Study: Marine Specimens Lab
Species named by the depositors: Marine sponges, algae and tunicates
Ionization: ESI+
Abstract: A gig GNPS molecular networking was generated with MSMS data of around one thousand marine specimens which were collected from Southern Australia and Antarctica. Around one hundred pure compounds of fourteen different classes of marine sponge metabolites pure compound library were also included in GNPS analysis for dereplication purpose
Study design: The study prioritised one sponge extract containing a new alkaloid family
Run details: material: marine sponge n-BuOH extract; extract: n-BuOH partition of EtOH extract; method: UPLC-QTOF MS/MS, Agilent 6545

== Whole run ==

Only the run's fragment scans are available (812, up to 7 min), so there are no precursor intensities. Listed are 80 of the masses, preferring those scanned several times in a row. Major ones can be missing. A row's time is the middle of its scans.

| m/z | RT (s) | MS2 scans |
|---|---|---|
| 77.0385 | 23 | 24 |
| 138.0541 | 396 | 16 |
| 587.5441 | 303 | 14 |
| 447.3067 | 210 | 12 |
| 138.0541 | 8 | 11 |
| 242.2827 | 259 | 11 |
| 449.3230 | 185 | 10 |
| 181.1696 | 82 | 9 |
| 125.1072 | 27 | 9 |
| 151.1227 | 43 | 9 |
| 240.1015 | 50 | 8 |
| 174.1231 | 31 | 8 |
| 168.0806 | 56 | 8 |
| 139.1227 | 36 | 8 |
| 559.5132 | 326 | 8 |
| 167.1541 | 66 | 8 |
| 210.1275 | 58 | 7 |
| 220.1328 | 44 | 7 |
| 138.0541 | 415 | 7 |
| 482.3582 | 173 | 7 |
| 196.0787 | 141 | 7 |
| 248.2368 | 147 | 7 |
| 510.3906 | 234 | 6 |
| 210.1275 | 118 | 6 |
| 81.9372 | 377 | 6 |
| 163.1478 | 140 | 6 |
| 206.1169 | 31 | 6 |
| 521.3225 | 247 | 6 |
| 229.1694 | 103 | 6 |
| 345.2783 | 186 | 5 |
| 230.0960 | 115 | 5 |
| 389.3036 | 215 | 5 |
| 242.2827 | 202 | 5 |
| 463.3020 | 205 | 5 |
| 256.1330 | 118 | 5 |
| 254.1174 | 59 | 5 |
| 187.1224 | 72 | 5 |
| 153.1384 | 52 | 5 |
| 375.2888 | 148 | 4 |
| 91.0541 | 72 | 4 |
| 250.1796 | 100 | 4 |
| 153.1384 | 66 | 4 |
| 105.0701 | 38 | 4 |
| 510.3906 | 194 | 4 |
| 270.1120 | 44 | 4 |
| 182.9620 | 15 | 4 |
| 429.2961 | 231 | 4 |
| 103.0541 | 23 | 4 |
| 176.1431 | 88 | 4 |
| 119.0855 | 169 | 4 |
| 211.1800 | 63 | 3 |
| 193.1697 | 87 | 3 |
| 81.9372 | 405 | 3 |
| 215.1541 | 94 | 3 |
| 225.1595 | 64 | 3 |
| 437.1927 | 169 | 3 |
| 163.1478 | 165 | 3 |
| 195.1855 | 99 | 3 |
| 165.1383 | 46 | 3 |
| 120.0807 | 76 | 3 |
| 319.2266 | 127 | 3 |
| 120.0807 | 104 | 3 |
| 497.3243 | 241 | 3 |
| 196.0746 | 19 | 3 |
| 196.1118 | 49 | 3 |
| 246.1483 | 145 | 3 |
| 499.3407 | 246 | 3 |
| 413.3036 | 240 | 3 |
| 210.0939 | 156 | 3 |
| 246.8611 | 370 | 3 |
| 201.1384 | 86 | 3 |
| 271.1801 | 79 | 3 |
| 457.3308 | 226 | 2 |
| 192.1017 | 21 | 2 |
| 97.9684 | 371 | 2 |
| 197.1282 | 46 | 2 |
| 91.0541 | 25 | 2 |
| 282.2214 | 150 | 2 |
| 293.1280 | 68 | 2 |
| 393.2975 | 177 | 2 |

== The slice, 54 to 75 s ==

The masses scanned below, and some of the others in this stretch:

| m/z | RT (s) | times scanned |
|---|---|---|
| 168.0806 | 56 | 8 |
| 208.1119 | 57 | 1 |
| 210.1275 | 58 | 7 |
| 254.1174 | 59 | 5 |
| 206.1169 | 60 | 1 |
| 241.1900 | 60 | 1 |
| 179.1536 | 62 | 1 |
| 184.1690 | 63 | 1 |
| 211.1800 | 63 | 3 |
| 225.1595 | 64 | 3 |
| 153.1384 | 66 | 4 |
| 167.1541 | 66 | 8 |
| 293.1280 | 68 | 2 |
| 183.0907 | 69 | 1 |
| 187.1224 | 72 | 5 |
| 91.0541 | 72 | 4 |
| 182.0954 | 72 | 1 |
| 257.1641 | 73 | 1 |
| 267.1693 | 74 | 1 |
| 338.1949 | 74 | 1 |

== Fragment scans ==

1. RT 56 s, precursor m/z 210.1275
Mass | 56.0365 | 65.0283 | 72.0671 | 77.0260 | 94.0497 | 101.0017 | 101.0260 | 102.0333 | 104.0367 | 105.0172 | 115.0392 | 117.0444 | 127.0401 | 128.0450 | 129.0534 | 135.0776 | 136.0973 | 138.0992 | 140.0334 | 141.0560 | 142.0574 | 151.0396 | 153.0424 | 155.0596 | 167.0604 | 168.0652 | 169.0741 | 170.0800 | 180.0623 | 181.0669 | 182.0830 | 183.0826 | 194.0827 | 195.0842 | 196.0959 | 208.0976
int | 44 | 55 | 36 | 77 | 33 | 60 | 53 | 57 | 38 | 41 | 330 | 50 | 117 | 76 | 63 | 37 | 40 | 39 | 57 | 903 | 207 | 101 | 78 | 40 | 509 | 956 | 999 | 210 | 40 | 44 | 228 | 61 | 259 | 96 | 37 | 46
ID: The ion is C15H16N+. A better scan would help confirm this. Much of the strong signal is not assigned to this ion.

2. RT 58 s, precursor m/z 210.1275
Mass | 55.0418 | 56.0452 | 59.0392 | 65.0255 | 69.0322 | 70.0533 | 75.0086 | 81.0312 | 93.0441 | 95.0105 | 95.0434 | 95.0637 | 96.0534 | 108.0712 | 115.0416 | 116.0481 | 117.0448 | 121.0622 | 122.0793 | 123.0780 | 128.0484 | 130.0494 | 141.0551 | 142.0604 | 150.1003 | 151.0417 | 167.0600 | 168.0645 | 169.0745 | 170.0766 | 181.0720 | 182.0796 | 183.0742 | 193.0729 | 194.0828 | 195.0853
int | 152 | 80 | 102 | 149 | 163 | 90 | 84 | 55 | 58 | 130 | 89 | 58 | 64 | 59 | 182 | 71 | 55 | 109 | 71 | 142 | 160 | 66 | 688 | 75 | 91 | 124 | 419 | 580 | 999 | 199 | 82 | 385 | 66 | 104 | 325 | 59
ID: The ion is C15H16N+. A better scan would help confirm this. Much of the strong signal is not assigned to this ion.

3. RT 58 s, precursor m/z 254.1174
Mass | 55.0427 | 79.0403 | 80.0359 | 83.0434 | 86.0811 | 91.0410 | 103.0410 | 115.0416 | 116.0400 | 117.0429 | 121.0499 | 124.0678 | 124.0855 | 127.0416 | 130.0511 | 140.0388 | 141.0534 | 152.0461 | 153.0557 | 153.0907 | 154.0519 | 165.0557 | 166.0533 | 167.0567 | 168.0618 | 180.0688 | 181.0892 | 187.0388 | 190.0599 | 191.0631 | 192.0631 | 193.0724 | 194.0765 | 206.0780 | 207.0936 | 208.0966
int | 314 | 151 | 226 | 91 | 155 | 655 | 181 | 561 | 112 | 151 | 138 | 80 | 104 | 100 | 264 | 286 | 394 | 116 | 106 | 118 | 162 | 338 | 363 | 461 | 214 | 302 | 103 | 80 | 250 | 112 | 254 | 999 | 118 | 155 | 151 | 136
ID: Ion formula probably C16H16NO2+. A better scan would help confirm this. Much of the strong signal is not assigned to this ion.

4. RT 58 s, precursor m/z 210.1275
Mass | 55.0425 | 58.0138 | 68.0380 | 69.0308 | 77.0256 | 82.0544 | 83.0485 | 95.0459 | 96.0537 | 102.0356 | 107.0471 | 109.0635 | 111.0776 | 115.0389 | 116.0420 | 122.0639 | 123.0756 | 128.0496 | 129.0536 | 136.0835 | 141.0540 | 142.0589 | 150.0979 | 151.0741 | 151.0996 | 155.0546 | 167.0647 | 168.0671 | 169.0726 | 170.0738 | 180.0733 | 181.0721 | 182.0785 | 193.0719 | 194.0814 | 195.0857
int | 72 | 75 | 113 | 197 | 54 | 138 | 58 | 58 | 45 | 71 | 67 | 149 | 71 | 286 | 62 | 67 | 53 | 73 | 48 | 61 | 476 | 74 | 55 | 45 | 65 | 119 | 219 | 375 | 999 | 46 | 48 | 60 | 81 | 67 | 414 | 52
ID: The ion is C15H16N+. A better scan would help confirm this. Much of the strong signal is not assigned to this ion.

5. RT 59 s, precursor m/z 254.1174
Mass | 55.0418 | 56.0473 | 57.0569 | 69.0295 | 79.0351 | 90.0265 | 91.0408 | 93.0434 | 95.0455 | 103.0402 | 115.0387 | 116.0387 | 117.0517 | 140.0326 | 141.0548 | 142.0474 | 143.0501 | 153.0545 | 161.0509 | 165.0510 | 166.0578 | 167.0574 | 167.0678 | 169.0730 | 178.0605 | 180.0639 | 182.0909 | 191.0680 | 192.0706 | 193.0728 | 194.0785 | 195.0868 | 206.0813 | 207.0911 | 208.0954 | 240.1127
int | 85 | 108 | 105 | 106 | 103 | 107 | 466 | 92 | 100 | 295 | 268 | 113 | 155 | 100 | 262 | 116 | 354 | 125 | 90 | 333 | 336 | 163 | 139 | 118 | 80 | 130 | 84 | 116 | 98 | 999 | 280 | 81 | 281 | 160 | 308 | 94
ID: The ion is C16H16NO2+. A better scan would help confirm this. Much of the strong signal is not assigned to this ion.

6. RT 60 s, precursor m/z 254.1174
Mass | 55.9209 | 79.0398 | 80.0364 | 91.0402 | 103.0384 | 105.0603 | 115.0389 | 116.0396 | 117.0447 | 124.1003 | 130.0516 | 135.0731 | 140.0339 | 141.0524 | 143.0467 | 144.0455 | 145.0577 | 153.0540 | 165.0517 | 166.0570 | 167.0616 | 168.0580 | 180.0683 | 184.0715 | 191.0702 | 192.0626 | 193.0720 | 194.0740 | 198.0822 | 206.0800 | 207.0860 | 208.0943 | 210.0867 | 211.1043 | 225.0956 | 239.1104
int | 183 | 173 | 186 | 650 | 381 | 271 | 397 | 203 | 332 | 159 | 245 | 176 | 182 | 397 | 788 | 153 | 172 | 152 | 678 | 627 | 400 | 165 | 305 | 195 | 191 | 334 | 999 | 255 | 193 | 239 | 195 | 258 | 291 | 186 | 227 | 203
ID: Ion formula probably C16H16NO2+. A better scan would help confirm this. Much of the strong signal is not assigned to this ion.

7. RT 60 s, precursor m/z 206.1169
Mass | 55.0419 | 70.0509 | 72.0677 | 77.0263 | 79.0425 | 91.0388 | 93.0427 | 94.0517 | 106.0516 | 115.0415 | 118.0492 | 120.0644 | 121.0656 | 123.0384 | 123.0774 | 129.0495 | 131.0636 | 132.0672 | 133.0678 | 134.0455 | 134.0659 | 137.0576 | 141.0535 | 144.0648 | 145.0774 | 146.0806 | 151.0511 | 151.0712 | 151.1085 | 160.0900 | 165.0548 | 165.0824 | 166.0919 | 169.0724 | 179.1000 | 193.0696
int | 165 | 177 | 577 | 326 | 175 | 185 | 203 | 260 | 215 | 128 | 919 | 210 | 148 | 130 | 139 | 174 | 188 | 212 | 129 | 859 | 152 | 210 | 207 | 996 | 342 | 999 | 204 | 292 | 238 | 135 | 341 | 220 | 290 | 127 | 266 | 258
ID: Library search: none. Formula: undetermined. By mass alone: 121.0656 C8H9O+.

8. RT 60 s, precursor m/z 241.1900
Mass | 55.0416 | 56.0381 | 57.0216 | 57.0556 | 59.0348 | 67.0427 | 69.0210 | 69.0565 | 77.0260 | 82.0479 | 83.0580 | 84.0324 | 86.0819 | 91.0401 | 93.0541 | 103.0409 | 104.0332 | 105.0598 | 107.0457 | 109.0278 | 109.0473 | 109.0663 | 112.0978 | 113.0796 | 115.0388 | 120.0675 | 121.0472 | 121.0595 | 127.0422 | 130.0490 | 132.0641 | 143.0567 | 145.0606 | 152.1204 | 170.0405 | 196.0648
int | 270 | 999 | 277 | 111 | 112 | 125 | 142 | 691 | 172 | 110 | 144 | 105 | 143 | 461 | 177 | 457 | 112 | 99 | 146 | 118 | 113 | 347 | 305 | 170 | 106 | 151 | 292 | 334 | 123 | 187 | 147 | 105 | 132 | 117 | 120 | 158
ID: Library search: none. Candidate ion formulas, none certain: C13H25N2O2+ 0.13.

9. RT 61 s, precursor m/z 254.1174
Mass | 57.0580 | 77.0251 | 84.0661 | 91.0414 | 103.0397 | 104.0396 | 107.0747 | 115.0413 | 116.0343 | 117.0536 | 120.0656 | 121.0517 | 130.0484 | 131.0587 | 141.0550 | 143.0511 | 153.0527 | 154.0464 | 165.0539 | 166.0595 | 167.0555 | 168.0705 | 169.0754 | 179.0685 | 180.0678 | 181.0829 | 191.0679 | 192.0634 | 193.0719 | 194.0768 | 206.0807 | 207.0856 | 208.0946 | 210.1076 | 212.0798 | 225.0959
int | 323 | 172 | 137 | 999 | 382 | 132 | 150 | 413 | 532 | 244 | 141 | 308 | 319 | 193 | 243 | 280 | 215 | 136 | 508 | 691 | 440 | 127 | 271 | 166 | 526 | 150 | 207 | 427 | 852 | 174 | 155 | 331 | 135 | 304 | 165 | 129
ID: The ion is C16H16NO2+. A better scan would help confirm this. Much of the strong signal is not assigned to this ion.

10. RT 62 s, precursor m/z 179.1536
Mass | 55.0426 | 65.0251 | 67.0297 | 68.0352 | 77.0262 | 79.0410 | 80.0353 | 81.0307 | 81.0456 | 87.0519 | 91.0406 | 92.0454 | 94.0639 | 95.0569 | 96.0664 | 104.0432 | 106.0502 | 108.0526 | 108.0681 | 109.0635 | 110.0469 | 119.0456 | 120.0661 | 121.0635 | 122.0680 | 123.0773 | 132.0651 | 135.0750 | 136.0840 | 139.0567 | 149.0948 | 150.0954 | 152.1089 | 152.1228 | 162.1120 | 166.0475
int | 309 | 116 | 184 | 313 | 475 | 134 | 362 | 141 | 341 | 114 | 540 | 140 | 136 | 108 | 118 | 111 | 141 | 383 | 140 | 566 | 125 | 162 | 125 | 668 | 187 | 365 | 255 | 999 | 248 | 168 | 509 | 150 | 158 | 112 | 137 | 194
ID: Ion formula probably C11H19N2+. The call may need more than this one scan. Much of the strong signal is not assigned to this ion.

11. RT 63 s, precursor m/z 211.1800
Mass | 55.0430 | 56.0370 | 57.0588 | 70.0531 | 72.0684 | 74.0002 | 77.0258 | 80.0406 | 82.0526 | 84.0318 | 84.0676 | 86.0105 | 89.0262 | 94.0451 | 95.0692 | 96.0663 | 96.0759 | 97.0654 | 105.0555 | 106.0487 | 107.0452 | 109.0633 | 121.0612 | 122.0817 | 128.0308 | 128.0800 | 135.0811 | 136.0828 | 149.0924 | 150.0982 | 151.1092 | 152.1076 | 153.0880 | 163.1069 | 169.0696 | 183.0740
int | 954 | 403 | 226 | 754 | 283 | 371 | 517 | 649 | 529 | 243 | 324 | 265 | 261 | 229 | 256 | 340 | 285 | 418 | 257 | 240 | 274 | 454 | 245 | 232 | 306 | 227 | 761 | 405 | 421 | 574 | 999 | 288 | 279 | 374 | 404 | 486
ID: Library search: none. Formula: undetermined. Losses from the precursor: C3H9N to 152.1076.

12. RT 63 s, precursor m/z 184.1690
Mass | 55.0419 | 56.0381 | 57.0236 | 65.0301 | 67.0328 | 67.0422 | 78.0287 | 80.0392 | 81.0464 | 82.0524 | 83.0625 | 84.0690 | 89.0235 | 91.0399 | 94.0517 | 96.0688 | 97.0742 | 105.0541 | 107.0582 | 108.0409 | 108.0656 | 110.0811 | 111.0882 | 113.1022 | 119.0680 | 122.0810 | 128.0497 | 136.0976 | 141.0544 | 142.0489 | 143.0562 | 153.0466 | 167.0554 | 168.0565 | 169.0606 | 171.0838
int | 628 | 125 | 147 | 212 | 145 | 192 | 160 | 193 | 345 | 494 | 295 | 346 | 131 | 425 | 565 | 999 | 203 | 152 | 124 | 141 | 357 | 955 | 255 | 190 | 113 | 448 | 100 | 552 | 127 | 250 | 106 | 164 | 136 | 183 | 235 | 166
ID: Ion formula probably C11H22NO+. Much of the strong signal is not assigned to this ion.

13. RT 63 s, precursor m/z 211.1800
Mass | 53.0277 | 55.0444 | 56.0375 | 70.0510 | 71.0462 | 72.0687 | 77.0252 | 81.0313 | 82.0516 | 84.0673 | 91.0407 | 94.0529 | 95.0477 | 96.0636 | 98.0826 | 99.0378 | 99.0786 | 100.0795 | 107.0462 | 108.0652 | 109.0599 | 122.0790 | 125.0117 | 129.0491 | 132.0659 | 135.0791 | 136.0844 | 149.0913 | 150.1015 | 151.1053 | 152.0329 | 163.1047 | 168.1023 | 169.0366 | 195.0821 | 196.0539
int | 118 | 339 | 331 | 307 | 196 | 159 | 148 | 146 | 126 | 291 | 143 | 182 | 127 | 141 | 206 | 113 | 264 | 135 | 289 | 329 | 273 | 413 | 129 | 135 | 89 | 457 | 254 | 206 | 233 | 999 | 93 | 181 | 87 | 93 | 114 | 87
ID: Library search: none. Formula: undetermined.

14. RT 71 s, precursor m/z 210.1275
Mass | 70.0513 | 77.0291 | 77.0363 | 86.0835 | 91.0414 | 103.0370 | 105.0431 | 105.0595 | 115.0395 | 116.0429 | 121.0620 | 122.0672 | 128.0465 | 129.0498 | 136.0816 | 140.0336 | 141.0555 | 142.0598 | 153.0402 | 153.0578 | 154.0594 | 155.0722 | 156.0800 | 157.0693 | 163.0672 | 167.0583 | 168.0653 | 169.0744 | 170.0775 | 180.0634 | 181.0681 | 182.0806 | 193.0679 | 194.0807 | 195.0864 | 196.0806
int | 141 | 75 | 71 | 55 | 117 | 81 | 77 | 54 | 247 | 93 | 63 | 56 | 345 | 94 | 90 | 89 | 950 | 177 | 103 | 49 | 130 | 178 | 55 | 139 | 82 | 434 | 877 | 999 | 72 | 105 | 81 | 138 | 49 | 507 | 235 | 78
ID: Ion formula probably C15H16N+. A better scan would help confirm this. Much of the strong signal is not assigned to this ion.

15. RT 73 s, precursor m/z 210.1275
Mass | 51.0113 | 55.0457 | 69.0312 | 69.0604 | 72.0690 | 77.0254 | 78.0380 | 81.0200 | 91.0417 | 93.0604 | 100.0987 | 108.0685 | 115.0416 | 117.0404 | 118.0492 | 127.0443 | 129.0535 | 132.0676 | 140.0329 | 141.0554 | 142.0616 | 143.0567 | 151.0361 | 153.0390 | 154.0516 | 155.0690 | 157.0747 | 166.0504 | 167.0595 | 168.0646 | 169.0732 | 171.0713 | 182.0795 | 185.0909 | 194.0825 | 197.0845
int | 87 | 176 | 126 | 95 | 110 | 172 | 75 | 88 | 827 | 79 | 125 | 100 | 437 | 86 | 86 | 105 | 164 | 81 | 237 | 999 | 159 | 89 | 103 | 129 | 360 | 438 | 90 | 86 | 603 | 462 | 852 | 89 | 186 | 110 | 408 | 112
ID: Ion formula probably C15H16N+. A better scan would help confirm this. Much of the strong signal is not assigned to this ion.

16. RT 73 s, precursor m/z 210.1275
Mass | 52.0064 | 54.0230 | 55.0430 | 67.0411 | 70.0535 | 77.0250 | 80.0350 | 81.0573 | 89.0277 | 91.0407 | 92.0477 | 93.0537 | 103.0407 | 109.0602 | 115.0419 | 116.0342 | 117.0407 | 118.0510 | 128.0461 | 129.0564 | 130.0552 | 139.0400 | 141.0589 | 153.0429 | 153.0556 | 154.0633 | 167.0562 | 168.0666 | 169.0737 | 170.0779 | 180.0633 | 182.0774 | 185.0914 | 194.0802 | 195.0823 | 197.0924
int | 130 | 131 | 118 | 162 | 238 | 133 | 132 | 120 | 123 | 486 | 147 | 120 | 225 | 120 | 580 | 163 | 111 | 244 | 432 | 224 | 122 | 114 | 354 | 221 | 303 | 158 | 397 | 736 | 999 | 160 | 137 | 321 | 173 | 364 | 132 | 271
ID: Ion formula probably C15H16N+. A better scan would help confirm this. Much of the strong signal is not assigned to this ion.

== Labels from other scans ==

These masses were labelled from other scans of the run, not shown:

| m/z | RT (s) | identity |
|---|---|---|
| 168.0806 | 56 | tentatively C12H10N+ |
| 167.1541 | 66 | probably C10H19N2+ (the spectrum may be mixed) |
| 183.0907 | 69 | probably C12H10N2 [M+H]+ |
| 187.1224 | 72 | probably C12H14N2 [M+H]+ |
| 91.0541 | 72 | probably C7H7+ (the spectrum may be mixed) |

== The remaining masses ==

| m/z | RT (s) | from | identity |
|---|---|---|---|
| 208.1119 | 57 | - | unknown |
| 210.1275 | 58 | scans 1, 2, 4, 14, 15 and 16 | probably C15H16N+ (the spectrum may be mixed) |
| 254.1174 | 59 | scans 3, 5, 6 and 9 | tentatively C16H16NO2+ (the spectrum may be mixed) |
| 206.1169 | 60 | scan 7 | unknown |
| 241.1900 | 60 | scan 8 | unknown |
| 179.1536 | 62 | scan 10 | tentatively C11H19N2+ (the spectrum may be mixed) |
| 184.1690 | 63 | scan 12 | tentatively C11H22NO+ (the spectrum may be mixed) |
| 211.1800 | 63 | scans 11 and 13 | unknown |
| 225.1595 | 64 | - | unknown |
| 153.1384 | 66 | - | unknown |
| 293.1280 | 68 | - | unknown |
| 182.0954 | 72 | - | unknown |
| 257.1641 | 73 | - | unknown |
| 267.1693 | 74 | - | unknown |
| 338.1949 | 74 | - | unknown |